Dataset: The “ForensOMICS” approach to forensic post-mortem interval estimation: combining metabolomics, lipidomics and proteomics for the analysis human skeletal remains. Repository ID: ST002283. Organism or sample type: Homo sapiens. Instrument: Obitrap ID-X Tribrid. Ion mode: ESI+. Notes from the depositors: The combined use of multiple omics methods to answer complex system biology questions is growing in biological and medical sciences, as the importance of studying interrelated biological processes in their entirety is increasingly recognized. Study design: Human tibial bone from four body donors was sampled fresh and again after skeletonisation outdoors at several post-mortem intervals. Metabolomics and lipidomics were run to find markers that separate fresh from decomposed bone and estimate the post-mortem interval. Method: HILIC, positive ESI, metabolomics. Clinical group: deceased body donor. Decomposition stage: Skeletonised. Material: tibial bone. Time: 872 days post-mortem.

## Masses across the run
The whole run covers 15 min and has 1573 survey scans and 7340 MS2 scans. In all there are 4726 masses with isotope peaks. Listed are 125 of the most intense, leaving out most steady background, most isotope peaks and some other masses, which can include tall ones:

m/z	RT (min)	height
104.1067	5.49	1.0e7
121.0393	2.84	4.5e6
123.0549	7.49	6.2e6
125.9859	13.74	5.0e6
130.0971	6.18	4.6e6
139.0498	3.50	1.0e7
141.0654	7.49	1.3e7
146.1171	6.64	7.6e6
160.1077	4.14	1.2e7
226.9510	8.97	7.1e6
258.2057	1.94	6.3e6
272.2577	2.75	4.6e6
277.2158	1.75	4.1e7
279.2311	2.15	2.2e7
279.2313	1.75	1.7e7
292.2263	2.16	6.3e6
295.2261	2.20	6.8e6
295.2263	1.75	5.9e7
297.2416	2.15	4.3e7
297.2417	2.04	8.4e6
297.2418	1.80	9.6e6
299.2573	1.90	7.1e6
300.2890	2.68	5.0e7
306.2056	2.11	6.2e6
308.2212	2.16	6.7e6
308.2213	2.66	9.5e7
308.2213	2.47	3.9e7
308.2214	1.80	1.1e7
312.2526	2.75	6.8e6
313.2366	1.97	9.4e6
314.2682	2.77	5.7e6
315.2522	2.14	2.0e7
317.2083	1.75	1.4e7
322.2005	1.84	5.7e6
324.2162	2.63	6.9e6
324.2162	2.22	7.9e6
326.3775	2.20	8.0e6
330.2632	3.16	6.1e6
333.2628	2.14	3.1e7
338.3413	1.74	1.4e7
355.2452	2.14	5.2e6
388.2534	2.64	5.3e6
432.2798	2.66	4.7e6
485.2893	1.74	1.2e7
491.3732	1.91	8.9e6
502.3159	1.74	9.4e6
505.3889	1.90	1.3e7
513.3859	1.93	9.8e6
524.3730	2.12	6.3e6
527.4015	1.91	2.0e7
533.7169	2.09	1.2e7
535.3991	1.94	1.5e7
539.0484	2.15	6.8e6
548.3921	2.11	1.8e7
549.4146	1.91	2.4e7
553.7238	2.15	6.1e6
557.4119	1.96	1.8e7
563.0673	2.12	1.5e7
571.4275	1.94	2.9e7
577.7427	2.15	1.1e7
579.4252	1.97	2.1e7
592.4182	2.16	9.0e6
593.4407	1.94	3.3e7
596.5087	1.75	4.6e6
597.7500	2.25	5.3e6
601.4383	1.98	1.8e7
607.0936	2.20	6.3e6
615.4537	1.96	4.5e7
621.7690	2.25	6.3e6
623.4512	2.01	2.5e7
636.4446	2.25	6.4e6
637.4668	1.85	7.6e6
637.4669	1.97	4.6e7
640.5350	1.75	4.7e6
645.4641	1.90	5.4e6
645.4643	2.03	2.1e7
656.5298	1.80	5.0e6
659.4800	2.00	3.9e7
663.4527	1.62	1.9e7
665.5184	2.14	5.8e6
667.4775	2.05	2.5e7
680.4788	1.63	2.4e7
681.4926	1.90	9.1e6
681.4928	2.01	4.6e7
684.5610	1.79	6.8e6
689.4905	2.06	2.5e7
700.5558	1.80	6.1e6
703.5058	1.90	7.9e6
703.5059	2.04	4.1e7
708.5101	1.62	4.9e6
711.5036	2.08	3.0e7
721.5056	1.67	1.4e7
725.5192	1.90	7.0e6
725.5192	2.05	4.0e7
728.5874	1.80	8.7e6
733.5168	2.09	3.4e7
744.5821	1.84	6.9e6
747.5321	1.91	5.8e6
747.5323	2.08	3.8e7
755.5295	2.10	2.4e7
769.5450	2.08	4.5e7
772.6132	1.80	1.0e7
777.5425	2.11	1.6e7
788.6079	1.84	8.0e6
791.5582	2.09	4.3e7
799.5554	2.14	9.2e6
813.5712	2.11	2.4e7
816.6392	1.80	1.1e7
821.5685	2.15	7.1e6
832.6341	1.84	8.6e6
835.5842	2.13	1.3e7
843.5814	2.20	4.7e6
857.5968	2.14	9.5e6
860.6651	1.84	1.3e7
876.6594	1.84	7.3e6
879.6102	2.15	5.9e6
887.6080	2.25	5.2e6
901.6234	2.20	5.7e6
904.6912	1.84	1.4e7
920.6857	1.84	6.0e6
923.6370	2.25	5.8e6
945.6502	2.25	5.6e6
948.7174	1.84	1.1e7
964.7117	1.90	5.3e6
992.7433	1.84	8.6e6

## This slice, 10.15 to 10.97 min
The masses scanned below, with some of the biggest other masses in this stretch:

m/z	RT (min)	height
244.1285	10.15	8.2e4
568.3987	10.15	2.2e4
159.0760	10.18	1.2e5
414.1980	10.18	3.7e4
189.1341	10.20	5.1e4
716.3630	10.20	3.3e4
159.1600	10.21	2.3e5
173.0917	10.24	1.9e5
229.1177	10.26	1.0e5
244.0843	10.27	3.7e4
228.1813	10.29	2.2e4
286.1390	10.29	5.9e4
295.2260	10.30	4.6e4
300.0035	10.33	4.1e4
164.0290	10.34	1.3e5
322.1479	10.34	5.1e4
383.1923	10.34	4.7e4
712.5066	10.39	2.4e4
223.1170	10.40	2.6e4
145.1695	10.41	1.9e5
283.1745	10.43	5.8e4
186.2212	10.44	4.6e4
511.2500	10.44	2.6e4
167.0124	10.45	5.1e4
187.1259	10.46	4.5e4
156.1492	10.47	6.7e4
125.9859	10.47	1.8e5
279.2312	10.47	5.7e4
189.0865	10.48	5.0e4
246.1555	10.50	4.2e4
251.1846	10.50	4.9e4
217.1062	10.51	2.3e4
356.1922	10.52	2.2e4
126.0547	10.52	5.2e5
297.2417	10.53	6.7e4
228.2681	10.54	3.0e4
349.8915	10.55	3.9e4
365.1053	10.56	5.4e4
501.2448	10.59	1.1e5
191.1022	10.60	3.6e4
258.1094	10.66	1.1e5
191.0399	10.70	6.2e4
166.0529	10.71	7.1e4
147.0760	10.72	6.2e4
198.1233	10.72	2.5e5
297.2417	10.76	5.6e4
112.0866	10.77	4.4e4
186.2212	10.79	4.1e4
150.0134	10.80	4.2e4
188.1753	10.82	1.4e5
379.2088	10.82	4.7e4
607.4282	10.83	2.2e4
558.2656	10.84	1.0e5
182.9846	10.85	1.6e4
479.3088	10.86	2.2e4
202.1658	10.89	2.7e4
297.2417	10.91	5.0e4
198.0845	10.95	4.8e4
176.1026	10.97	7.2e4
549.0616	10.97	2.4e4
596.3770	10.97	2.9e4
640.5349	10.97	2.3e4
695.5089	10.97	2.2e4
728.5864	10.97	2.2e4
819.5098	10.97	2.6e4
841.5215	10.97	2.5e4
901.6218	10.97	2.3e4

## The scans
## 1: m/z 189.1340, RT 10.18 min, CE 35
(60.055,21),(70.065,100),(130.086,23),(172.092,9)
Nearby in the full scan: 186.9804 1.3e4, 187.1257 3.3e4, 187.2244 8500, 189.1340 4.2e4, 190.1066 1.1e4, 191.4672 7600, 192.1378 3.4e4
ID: C7H17N4O2+; most likely C7H16N4O2 as [M+H]+. No structure assigned.
Structure candidates for C7H16N4O2 [M+H]+, most likely first: 0.23 Arginine methyl ester, COC(=O)C(N)CCCN=C(N)N; 0.77 other
Fragment ions: 70.065 C4H8N+; 130.086 C6H12NO2+

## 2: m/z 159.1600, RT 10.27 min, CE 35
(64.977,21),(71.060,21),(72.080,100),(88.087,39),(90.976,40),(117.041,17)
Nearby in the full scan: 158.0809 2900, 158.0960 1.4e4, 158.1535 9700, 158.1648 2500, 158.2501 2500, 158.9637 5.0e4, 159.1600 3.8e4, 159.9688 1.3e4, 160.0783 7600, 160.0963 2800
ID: C7H19N4+; most likely C7H18N4 as [M+H]+. No structure assigned.
Structure candidates for C7H18N4 [M+H]+, most likely first: 0.20 CN(C)C(=N)NCCCCN (in silico); 0.07 CCNC(=N)NCCCCN; 0.73 other
Fragment ions: 71.060 C3H7N2+; 72.080 C4H10N+; 88.087 C3H10N3+

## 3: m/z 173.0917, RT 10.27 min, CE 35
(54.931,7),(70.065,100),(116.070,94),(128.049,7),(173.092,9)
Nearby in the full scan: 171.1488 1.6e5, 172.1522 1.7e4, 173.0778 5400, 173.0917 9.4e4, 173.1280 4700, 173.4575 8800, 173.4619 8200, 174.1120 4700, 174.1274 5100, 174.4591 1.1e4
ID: The ion is C7H13N2O3+. Class: Carboxylic acids and derivatives. May be an in-source fragment.
Fragment ions: 70.065 C4H8N+; 116.070 C5H10NO2+; 173.092 precursor

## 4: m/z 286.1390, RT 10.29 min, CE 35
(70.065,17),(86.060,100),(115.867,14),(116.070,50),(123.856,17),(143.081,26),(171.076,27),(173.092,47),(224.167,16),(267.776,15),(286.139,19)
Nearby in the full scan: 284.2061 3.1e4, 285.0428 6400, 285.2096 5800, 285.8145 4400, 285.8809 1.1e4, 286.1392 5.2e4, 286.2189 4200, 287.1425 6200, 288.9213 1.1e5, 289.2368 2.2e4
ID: The ion is C12H20N3O5+.
Fragment ions: 70.065 C4H8N+; 86.060 C4H8NO+; 116.070 C5H10NO2+; 143.081 C6H11N2O2+; 171.076 C7H11N2O3+; 173.092 C7H13N2O3+; 286.139 precursor

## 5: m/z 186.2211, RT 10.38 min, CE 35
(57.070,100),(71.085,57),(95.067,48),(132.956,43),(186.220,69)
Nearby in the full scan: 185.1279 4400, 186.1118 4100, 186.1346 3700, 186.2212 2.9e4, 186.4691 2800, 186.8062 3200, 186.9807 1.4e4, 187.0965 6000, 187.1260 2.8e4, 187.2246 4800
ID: The ion is C12H28N+.
Fragment ions: 57.070 C4H9+; 71.085 C5H11+; 186.220 precursor

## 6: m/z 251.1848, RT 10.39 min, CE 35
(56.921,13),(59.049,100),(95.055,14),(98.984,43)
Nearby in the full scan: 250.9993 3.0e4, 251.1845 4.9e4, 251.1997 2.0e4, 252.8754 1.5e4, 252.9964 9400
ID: Ion formula probably C12H27O5+. The spectrum may be mixed.
Structure candidates for C12H26O5 [M+H]+, most likely first: 0.28 Tetrapropylene glycol, CC(O)COC(C)COC(C)COC(C)CO; 0.04 CC(O)COC(C)COCC(C)OCC(C)O; 0.68 other
Fragment ions: 59.049 C3H7O+

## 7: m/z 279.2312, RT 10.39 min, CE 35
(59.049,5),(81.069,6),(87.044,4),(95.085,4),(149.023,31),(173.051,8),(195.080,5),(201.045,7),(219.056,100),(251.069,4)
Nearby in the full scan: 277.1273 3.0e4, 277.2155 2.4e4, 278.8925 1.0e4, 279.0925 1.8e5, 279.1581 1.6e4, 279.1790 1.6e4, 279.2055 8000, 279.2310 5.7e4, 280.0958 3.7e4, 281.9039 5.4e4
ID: The ion is C18H31O2+. Another ion of the same compound would help confirm this. Some main peaks are unassigned, so the spectrum may be mixed. The spectrum may be mixed.

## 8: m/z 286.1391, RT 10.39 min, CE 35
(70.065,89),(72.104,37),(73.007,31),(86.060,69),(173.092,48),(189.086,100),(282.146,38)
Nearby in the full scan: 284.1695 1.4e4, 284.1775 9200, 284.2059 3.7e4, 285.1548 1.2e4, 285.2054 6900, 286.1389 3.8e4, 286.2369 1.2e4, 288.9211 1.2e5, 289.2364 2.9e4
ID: Tentatively O=C(O)CNC(=O)C1CC(O)CN1C(=O)C1CCCN1 or a related isomer (C12H19N3O5, [M+H]+).
Fragment ions: 70.065 C4H8N+; 86.060 C4H8NO+; 173.092 C7H13N2O3+; 189.086 C7H13N2O4+

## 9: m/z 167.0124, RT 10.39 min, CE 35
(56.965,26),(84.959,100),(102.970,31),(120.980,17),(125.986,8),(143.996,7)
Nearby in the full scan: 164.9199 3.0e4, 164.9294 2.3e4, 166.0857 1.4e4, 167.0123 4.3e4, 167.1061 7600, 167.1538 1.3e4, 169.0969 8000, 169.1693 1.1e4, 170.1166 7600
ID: Probably not a sample metabolite as such: calcium adduct ion, CaC5H7N2O2+.

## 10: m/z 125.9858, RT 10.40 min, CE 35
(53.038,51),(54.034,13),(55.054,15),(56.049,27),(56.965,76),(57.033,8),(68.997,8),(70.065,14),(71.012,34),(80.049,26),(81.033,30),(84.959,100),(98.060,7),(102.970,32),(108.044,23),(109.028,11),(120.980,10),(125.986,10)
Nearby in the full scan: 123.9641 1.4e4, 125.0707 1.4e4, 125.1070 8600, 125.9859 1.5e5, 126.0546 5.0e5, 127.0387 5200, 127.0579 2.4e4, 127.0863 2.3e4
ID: No confident formula. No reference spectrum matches. The spectrum may be mixed.

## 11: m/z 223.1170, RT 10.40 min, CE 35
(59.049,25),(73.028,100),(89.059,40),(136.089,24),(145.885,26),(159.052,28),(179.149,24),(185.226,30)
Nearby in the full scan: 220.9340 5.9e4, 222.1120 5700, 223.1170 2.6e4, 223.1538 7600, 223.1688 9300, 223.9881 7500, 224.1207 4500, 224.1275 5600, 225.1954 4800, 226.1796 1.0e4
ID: Ion formula probably C9H19O6+.
Fragment ions: 59.049 C3H7O+; 73.028 C3H5O2+; 89.059 C4H9O2+

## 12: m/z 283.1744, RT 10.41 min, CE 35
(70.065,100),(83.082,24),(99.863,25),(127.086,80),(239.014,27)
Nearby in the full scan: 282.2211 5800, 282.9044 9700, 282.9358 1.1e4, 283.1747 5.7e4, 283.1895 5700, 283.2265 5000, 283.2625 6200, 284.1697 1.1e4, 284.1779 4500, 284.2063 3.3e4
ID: No confident formula. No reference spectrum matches.

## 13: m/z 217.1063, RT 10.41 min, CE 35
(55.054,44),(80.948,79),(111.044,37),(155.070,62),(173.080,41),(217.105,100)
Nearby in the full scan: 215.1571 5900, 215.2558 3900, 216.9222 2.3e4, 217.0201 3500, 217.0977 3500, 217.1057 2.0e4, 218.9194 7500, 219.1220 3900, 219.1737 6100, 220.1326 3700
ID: Ion formula probably C10H17O5+. The call may need more than this one scan. The spectrum may be mixed.
Structure candidates, most likely first: 0.10 bis(2-hydroxyethyl) hexanedioate, O=C(CCCCC(=O)OCCO)OCCO as [M+H-H2O]+; 0.10 Lactone G (AA-DEG), O=C1CCCCC(=O)OCCOCCO1 as [M+H]+; 0.07 6-[2-(2-hydroxyethoxy)ethoxy]-6-oxohexanoic acid, O=C(O)CCCCC(=O)OCCOCCO as [M+H-H2O]+; 0.73 other
Fragment ions: 55.054 C4H7+; 111.044 C6H7O2+; 155.070 C8H11O3+; 173.080 C8H13O4+; 217.105 precursor

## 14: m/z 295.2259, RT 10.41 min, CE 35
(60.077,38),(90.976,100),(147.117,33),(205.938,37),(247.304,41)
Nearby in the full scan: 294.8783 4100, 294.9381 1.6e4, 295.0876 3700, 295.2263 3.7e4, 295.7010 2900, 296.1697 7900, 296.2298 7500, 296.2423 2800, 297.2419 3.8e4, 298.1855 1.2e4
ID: Ion formula probably C18H31O3+. Some main peaks are unassigned, so the spectrum may be mixed.

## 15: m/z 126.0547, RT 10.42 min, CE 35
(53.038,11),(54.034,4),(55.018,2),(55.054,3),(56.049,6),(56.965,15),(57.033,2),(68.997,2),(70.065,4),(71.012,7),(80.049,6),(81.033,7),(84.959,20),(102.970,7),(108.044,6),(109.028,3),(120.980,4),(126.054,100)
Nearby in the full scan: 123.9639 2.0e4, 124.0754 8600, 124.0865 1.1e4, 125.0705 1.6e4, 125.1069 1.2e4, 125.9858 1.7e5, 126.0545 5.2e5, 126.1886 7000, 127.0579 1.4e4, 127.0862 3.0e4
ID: C6H8NO2+; most likely C6H7NO2 as [M+H]+. No structure assigned.
Structure candidates for C6H7NO2 [M+H]+, most likely first: 0.09 7-methyl-4H-1,4-oxazepin-5-one, CC1=CC(=O)NC=CO1; 0.06 2-methyl-4H-1,4-oxazepin-5-one, CC1=CNC(=O)C=CO1; 0.04 Cc1occc(=O)c1N (in silico); 0.03 2-methyl-1,4-oxazepin-6-ol, CC1=CN=CC(O)=CO1; 0.03 Cc1c(N)occc1=O (in silico); 0.75 other
Fragment ions: 53.038 C4H5+; 54.034 C3H4N+; 55.018 C3H3O+; 55.054 C4H7+; 56.049 C3H6N+; 57.033 C3H5O+; 68.997 C3HO2+; 70.065 C4H8N+; 71.012 C3H3O2+; 80.049 C5H6N+; 81.033 C5H5O+; 108.044 C6H6NO+; 109.028 C6H5O2+; 126.054 precursor

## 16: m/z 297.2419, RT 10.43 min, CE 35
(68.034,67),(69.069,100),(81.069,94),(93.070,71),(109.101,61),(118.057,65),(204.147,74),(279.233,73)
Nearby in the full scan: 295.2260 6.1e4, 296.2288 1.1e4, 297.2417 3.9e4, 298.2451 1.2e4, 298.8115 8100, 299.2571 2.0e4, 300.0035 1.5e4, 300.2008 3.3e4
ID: The ion is C18H33O3+.
Structure candidates for C18H36O5 [M+H-2H2O]+, most likely first: 0.14 Isophloionolic acid, O=C(O)CCCCCCCC(O)C(O)CCCCCCCCO; 0.86 other
Fragment ions: 69.069 C5H9+; 81.069 C6H9+; 93.070 C7H9+; 109.101 C8H13+

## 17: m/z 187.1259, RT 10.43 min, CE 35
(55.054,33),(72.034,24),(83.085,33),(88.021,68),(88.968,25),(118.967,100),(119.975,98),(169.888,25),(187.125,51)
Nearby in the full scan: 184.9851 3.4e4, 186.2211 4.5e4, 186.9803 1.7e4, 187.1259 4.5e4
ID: The ion is C9H19N2S+. This scan alone may not settle the call. Some main peaks are unassigned, so the spectrum may be mixed.

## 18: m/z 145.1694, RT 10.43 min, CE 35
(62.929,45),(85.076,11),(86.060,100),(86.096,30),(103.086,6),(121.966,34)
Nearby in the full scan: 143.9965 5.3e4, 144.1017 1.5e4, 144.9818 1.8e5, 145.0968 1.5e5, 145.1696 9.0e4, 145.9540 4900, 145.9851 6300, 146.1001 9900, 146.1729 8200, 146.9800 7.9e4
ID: Ion formula probably C8H21N2+. Some main peaks are unassigned, so the spectrum may be mixed. The spectrum may be mixed.

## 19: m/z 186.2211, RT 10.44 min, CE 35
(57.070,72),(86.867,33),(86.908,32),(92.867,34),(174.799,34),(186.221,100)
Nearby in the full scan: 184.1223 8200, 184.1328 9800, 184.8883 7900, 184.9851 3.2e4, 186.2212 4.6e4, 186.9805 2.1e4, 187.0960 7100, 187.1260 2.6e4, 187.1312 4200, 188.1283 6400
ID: The ion is C12H28N+.

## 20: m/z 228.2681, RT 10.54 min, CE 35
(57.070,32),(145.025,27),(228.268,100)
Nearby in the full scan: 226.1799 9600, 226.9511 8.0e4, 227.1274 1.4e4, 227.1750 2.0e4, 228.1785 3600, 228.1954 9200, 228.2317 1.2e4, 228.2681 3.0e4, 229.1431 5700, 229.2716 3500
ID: Ion formula probably C15H34N+. This scan alone may not settle the call.
Fragment ions: 57.070 C4H9+; 228.268 precursor

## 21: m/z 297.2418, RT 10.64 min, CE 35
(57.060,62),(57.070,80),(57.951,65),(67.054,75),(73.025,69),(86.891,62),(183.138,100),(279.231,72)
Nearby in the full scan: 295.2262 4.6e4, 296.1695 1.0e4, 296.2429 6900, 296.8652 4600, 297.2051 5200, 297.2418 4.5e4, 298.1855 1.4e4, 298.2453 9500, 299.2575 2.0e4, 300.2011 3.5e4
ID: The ion is C18H33O3+.
Structure candidates for C18H34O4 [M+H-H2O]+, most likely first: 0.35 Dibutyl sebacate, CCCCOC(=O)CCCCCCCCC(=O)OCCCC; 0.65 other
Fragment ions: 57.070 C4H9+; 67.054 C5H7+; 183.138 C11H19O2+; 279.231 C18H31O2+

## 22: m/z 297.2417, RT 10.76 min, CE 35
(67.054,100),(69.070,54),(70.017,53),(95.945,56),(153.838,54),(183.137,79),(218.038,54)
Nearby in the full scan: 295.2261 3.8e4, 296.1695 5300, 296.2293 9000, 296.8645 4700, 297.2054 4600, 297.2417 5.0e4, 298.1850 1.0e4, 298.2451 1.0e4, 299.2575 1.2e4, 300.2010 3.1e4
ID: The ion is C18H33O3+.
Fragment ions: 67.054 C5H7+; 69.070 C5H9+; 183.137 C11H19O2+

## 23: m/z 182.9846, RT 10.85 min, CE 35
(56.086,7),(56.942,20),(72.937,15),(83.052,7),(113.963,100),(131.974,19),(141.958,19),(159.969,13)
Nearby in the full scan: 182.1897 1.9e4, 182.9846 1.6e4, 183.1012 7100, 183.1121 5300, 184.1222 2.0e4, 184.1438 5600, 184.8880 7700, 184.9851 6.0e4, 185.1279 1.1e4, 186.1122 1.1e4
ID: Reads as inorganic or metal-containing ion.

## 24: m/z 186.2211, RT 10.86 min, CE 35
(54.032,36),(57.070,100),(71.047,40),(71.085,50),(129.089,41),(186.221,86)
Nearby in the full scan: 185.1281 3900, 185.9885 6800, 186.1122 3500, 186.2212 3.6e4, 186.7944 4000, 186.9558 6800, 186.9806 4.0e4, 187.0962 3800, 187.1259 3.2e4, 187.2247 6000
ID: The ion is C12H28N+.
Fragment ions: 57.070 C4H9+; 71.085 C5H11+; 186.221 precursor

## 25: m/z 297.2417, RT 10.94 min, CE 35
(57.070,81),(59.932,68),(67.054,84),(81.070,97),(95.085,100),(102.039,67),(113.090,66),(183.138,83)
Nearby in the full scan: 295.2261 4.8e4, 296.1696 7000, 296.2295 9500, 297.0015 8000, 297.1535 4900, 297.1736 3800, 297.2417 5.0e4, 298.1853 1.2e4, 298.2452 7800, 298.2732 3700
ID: The ion is C18H33O3+.
Fragment ions: 57.070 C4H9+; 67.054 C5H7+; 81.070 C6H9+; 95.085 C7H11+; 183.138 C11H19O2+

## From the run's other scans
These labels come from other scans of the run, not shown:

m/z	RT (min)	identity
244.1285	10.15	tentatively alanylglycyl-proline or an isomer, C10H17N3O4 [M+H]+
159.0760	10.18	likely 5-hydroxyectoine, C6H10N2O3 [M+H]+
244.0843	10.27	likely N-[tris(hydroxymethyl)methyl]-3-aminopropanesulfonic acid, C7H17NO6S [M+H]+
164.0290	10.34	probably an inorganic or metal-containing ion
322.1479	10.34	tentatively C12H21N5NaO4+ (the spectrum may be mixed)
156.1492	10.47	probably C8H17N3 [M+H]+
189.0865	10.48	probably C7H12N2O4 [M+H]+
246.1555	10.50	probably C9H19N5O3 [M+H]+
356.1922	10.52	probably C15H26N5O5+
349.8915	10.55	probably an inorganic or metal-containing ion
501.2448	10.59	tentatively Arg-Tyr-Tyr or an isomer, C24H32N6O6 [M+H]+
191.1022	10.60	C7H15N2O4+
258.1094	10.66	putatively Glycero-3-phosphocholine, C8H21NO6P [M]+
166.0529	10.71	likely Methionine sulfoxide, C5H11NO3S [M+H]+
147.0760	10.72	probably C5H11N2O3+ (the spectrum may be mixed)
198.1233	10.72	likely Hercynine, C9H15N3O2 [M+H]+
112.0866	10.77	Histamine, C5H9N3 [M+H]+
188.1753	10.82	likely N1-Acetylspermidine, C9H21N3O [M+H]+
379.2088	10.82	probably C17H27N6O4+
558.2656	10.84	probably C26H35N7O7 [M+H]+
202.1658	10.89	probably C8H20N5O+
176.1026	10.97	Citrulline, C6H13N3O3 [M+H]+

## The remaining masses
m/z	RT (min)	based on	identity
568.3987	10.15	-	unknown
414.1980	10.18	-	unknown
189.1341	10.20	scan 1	probably C7H16N4O2 [M+H]+
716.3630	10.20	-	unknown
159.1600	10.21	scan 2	probably C7H18N4 [M+H]+
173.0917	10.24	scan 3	C7H13N2O3+
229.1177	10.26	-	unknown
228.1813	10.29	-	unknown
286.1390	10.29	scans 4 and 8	tentatively O=C(O)CNC(=O)C1CC(O)CN1C(=O)C1CCCN1 or an isomer, C12H19N3O5 [M+H]+
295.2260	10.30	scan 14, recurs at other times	tentatively C18H31O3+ (the spectrum may be mixed) (perhaps background, or a peak's tail)
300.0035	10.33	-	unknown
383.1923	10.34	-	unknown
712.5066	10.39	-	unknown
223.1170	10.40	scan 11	tentatively C9H19O6+
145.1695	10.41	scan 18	tentatively C8H21N2+ (the spectrum may be mixed)
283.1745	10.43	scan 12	unknown
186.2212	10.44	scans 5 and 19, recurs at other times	C12H28N+ (perhaps background, or a peak's tail)
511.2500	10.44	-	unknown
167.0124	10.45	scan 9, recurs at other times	probably a calcium adduct ion (perhaps background, or a peak's tail)
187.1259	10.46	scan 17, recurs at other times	probably C9H19N2S+ (the spectrum may be mixed) (perhaps background, or a peak's tail)
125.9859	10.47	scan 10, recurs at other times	unknown (perhaps background, or a peak's tail)
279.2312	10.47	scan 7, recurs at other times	probably C18H31O2+ (the spectrum may be mixed) (perhaps background, or a peak's tail)
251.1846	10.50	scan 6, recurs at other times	tentatively C12H27O5+ (the spectrum may be mixed) (perhaps background, or a peak's tail)
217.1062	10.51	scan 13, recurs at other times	tentatively C10H17O5+ (the spectrum may be mixed) (perhaps background, or a peak's tail)
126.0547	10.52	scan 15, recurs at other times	probably C6H7NO2 [M+H]+ (perhaps background, or a peak's tail)
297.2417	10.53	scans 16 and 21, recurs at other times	C18H33O3+ (perhaps background, or a peak's tail)
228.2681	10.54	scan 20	tentatively C15H34N+
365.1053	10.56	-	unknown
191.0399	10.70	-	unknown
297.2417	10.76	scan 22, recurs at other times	C18H33O3+ (perhaps background, or a peak's tail)
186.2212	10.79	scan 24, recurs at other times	C12H28N+ (perhaps background, or a peak's tail)
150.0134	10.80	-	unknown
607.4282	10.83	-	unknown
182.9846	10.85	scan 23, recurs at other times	probably an inorganic or metal-containing ion (perhaps background, or a peak's tail)
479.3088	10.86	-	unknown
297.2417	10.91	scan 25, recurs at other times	C18H33O3+ (perhaps background, or a peak's tail)
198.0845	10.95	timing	probably [M+Na]+ of the molecule that gives 176.1026 (Citrulline)
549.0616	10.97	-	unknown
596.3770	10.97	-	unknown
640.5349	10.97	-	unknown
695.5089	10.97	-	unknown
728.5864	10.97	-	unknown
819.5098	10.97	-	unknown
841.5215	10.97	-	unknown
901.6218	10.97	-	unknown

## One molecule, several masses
- At 10.97 min, 2 masses probably come from one molecule, Citrulline (C6H13N3O3): 176.1026 [M+H]+ and 198.0845 [M+Na]+.